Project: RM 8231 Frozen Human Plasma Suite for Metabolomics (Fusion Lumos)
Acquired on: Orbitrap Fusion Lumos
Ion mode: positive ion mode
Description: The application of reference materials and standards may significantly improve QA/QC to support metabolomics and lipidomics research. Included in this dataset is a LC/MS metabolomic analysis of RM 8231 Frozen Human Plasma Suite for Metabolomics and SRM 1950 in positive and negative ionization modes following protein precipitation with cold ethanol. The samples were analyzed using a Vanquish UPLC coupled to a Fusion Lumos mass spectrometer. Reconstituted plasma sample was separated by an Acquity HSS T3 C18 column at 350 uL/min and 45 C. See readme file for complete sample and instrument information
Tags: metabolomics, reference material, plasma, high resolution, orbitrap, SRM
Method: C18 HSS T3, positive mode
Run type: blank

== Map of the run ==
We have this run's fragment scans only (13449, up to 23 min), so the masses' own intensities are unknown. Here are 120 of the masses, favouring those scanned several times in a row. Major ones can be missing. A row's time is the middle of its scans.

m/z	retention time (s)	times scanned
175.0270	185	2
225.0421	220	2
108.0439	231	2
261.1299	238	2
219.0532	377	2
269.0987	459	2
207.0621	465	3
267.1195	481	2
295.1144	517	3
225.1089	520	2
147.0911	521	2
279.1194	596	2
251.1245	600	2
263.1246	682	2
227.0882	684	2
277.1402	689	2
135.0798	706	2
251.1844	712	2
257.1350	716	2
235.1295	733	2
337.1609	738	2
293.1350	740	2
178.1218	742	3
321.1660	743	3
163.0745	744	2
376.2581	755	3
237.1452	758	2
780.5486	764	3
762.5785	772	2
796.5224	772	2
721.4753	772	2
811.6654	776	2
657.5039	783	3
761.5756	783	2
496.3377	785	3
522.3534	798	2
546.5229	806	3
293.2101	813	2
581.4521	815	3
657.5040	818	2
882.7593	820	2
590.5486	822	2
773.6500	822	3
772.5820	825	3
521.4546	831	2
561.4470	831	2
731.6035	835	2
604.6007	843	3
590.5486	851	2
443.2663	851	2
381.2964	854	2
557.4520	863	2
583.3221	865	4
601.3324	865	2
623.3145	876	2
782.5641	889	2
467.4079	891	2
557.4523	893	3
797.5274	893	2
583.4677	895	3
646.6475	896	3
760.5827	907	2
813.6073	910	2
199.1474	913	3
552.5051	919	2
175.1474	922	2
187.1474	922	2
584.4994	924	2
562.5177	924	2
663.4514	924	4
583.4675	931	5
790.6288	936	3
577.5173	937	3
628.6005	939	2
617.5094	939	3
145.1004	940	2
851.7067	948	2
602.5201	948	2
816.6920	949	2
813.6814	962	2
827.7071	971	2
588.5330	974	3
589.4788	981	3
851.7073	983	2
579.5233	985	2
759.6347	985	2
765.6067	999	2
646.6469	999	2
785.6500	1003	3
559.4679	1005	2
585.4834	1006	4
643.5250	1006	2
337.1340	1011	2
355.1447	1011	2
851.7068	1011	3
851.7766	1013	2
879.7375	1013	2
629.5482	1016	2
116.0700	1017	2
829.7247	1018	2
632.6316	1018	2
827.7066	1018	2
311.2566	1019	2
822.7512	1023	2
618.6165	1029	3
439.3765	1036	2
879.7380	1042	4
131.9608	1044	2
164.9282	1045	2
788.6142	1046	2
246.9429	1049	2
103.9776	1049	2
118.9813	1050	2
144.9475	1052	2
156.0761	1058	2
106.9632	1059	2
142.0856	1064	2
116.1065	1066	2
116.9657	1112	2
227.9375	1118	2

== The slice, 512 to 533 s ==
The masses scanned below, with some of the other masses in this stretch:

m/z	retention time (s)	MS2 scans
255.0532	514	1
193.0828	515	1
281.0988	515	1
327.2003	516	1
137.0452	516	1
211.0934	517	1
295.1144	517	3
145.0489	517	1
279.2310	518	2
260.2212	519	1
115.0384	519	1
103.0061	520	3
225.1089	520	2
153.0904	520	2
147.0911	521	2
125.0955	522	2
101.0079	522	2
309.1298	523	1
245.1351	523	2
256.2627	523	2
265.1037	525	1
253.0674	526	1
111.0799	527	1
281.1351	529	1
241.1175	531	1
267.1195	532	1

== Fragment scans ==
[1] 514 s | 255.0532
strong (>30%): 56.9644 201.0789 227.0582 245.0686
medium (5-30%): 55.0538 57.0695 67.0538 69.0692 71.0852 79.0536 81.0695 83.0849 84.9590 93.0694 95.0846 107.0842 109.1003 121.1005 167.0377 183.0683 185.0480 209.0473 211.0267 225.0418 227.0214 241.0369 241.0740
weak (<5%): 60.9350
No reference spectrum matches. Formula: undetermined. Neutral losses: CO to 227.0582, C2H4 to 227.0214, CH2O2 to 209.0473. Low-mass fragments fit 107.0842 C8H11+, 95.0846 C7H11+, 93.0694 C7H9+, 83.0849 C6H11+, 81.0695 C6H9+, 79.0536 C6H7+, 71.0852 C5H11+, 69.0692 C5H9+, 67.0538 C5H7+, 57.0695 C4H9+, 55.0538 C4H7+.

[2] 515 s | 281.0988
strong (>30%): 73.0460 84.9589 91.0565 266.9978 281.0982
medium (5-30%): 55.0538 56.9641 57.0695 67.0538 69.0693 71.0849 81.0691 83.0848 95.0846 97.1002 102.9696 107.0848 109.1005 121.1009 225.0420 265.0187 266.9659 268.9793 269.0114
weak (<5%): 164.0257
Probably not a sample metabolite as such: calcium adduct ion, CaC12H21N2OS+.

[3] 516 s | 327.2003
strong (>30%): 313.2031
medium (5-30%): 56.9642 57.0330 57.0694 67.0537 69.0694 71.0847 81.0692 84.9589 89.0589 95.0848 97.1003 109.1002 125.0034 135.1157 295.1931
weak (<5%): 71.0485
Ion formula C14H31O8+; adduct and structure open. A better scan would help confirm this. Some main peaks are unassigned, so the spectrum may be mixed.

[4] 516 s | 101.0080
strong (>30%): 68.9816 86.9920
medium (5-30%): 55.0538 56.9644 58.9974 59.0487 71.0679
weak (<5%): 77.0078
Probably not a sample metabolite as such: magnesium adduct ion, MgC2H5O3+.

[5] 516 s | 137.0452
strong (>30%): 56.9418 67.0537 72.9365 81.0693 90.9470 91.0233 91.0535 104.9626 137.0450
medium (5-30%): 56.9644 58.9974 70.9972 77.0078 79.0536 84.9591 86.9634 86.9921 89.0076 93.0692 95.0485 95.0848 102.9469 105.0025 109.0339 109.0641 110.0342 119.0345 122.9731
Ion formula C5H5N4O+; adduct and structure open. Some main peaks are unassigned, so the spectrum may be mixed.

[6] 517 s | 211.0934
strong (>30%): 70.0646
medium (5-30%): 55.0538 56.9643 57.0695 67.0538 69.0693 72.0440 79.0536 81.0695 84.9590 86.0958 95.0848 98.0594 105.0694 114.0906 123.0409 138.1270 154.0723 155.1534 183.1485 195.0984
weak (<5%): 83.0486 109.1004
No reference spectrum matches. Formula: undetermined. Low-mass fragments fit 95.0848 C7H11+, 81.0695 C6H9+, 72.0440 C3H6NO+, 70.0646 C4H8N+, 69.0693 C5H9+, 67.0538 C5H7+, 57.0695 C4H9+, 55.0538 C4H7+. Often a marker: 70.0646 (proline immonium); isomers are possible.

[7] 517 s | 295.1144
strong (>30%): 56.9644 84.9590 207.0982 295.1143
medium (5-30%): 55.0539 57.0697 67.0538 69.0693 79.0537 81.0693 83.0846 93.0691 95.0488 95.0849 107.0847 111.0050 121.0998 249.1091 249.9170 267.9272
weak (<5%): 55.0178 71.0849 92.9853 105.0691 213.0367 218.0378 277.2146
Ion C13H20NaO6+, likely [M+Na]+ of C13H20O6; structure open.
Peak formulas, by exact mass:
  295.1143: C13H20NaO6+ (precursor)
  207.0982: C10H16NaO3+ loss of C3H4O3
  121.0998: C9H13+
  111.0050: C3H4NaO3+
  107.0847: C8H11+
  105.0691: C8H9+
  95.0849: C7H11+
  95.0488: C6H7O+
  93.0691: C7H9+
  83.0846: C6H11+
  81.0693: C6H9+
  79.0537: C6H7+
  71.0849: C5H11+
  69.0693: C5H9+
  67.0538: C5H7+
  57.0697: C4H9+
  55.0539: C4H7+
  55.0178: C3H3O+

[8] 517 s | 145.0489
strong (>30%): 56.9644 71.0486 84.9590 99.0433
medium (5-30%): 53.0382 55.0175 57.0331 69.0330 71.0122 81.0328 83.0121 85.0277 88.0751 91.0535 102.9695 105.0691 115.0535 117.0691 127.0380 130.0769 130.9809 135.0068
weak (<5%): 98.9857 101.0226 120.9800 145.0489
Ion formula C6H9O4+; adduct and structure open.
Peak formulas, by exact mass:
  145.0489: C6H9O4+ (precursor)
  127.0380: C6H7O3+ loss of H2O
  101.0226: C4H5O3+ loss of C2H4O
  99.0433: C5H7O2+ loss of CH2O2
  85.0277: C4H5O2+ loss of C2H4O2
  83.0121: C4H3O2+ loss of C2H6O2
  81.0328: C5H5O+ loss of CH2O2 + H2O
  71.0486: C4H7O+ loss of C2H2O3
  71.0122: C3H3O2+ loss of C3H6O2
  69.0330: C4H5O+ loss of C2H4O3
  57.0331: C3H5O+ loss of C3H4O3
  55.0175: C3H3O+ loss of C3H6O3
  53.0382: C4H5+ loss of C2H4O4

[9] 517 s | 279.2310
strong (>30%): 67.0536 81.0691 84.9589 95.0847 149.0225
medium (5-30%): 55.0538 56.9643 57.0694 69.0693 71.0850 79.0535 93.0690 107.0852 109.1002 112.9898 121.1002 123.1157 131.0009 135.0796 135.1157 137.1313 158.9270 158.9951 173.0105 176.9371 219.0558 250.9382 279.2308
Ion formula probably C18H31O2+.
Peak formulas, by exact mass:
  279.2308: C18H31O2+ (precursor)
  137.1313: C10H17+
  135.1157: C10H15+
  135.0796: C9H11O+
  123.1157: C9H15+
  121.1002: C9H13+
  109.1002: C8H13+
  107.0852: C8H11+
  95.0847: C7H11+
  93.0690: C7H9+
  81.0691: C6H9+
  79.0535: C6H7+
  71.0850: C5H11+
  69.0693: C5H9+
  67.0536: C5H7+
  57.0694: C4H9+
  55.0538: C4H7+

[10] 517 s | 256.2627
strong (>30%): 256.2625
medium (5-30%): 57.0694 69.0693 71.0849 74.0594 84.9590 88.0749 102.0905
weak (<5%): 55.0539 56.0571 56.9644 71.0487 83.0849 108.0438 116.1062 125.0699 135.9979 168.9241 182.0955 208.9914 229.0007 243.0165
[M+H]+ of C16H33NO; probably Palmitamide, CCCCCCCCCCCCCCCC(N)=O or a near isomer. Class: Fatty Acyls.
Structure candidates for C16H33NO [M+H]+, most likely first:
  Palmitamide, CCCCCCCCCCCCCCCC(N)=O 44%
  something else 56%
Peak formulas, by exact mass:
  256.2625: C16H34NO+ (precursor)
  116.1062: C6H14NO+
  102.0905: C5H12NO+
  88.0749: C4H10NO+
  83.0849: C6H11+
  74.0594: C3H8NO+
  71.0849: C5H11+
  71.0487: C4H7O+
  69.0693: C5H9+
  57.0694: C4H9+
  55.0539: C4H7+

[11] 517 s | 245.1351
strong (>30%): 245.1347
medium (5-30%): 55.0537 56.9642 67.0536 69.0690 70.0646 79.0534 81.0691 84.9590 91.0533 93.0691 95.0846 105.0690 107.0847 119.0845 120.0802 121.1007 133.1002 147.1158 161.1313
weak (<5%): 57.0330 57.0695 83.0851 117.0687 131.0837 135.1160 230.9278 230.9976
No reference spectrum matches. Formula: undetermined. Low-mass fragments fit 161.1313 C12H17+, 147.1158 C11H15+, 135.1160 C10H15+, 133.1002 C10H13+, 121.1007 C9H13+, 120.0802 C8H10N+, 119.0845 C9H11+, 117.0687 C9H9+, 107.0847 C8H11+, 105.0690 C8H9+, 95.0846 C7H11+, 93.0691 C7H9+, 91.0533 C7H7+, 83.0851 C6H11+, 81.0691 C6H9+, 79.0534 C6H7+, 70.0646 C4H8N+, 69.0690 C5H9+, 67.0536 C5H7+, 57.0695 C4H9+, 55.0537 C4H7+. Often a marker: 120.0802 (phenylalanine immonium), 91.0533 (benzyl or tropylium), 70.0646 (proline immonium); isomers are possible.

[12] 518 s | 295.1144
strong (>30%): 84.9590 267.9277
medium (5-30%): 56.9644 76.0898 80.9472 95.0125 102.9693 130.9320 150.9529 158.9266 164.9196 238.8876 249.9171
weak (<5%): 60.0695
Ion formula probably C13H20NaO6+. A better scan would help confirm this. Some main peaks are unassigned, so the spectrum may be mixed.

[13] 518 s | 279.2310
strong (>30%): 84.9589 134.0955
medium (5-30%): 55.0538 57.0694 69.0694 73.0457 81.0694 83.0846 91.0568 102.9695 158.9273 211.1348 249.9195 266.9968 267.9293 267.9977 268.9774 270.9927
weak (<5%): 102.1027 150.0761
Ion formula probably C18H31O2+. A better scan would help confirm this. Some main peaks are unassigned, so the spectrum may be mixed.

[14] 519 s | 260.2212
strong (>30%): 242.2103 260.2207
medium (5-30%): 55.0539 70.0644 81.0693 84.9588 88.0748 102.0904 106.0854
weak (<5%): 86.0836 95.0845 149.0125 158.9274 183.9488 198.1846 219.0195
Ion formula C14H30NO3+; adduct and structure open.
Peak formulas, by exact mass:
  260.2207: C14H30NO3+ (precursor)
  242.2103: C14H28NO2+ loss of H2O
  198.1846: C12H24NO+ loss of C2H6O2
  95.0845: C7H11+
  81.0693: C6H9+
  55.0539: C4H7+

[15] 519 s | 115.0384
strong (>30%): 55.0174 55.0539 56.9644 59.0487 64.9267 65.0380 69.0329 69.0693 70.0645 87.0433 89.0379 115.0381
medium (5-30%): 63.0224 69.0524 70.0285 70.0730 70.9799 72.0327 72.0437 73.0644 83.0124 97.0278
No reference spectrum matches. Formula: undetermined. Neutral losses: H2O to 97.0278, CO to 87.0433, CH2O2 to 69.0329, C2H4O2 to 55.0174. Low-mass fragments fit 97.0278 C5H5O2+, 87.0433 C4H7O2+, 83.0124 C4H3O2+, 70.0285 C3H4NO+, 69.0329 C4H5O+, 65.0380 C5H5+, 63.0224 C5H3+, 59.0487 C3H7O+, 55.0539 C4H7+, 55.0174 C3H3O+.

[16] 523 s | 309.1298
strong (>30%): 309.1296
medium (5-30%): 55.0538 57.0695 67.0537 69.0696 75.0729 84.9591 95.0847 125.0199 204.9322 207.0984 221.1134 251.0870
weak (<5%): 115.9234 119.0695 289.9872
Ion formula probably C14H22NaO6+.
Peak formulas, by exact mass:
  309.1296: C14H22NaO6+ (precursor)
  251.0870: C11H16NaO5+ loss of C3H6O
  221.1134: C11H18NaO3+ loss of C3H4O3
  207.0984: C10H16NaO3+
  125.0199: C4H6NaO3+
  119.0695: C5H11O3+
  95.0847: C7H11+
  69.0696: C5H9+
  67.0537: C5H7+
  57.0695: C4H9+
  55.0538: C4H7+

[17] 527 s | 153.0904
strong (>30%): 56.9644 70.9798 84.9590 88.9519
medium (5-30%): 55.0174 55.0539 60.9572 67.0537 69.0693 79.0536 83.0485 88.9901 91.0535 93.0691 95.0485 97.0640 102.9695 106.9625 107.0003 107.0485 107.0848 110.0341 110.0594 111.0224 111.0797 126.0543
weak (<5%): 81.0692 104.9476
Ion C9H13O2+, likely [M+H]+ of C9H12O2; structure open. Some main peaks are unassigned, so the spectrum may be mixed.

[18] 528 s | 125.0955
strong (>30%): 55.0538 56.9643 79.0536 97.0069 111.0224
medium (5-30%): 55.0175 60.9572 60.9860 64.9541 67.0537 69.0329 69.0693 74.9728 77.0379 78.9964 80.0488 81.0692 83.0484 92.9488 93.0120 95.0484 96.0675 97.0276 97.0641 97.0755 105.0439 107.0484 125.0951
Ion C8H13O+, likely [M+H]+ of C8H12O; structure open. Some main peaks are unassigned, so the spectrum may be mixed.

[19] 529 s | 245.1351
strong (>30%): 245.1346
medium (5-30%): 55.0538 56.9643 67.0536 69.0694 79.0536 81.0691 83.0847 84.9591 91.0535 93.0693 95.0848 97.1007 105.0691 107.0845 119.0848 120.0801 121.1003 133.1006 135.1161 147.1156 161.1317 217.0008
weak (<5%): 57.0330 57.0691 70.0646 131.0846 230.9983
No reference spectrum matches. Formula: undetermined. Low-mass fragments fit 161.1317 C12H17+, 147.1156 C11H15+, 135.1161 C10H15+, 133.1006 C10H13+, 131.0846 C10H11+, 121.1003 C9H13+, 120.0801 C8H10N+, 119.0848 C9H11+, 107.0845 C8H11+, 105.0691 C8H9+, 95.0848 C7H11+, 93.0693 C7H9+, 91.0535 C7H7+, 83.0847 C6H11+, 81.0691 C6H9+, 79.0536 C6H7+, 70.0646 C4H8N+, 69.0694 C5H9+, 67.0536 C5H7+, 57.0691 C4H9+, 55.0538 C4H7+. Often a marker: 120.0801 (phenylalanine immonium), 91.0535 (benzyl or tropylium), 70.0646 (proline immonium); isomers are possible.

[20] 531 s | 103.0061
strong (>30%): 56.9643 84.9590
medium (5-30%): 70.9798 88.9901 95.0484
Likely inorganic or metal-containing ion.

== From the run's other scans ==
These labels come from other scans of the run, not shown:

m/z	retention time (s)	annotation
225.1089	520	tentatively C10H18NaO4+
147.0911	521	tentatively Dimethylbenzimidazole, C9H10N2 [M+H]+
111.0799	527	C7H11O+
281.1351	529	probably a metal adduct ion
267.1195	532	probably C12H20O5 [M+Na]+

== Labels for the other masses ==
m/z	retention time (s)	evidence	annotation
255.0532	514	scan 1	unknown
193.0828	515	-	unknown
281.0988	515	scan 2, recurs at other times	probably a calcium adduct ion (perhaps background, or a peak's tail)
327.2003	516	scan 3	probably C14H31O8+ (the spectrum may be mixed)
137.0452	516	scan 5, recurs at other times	probably C5H5N4O+ (the spectrum may be mixed) (perhaps background, or a peak's tail)
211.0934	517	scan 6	unknown
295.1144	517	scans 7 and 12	probably C13H20O6 [M+Na]+
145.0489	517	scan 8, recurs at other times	C6H9O4+ (perhaps background, or a peak's tail)
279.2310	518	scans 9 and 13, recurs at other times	tentatively C18H31O2+ (perhaps background, or a peak's tail)
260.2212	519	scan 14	C14H30NO3+
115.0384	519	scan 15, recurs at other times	unknown (perhaps background, or a peak's tail)
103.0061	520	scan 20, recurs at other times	probably an inorganic or metal-containing ion (perhaps background, or a peak's tail)
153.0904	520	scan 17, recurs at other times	probably C9H12O2 [M+H]+ (the spectrum may be mixed) (perhaps background, or a peak's tail)
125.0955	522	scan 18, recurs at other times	probably C8H12O [M+H]+ (the spectrum may be mixed) (perhaps background, or a peak's tail)
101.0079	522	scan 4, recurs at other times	probably a magnesium adduct ion (perhaps background, or a peak's tail)
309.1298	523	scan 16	tentatively C14H22NaO6+
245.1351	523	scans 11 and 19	unknown
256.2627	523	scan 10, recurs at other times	likely Palmitamide or an isomer, C16H33NO [M+H]+, usually a lab contaminant (perhaps background, or a peak's tail)
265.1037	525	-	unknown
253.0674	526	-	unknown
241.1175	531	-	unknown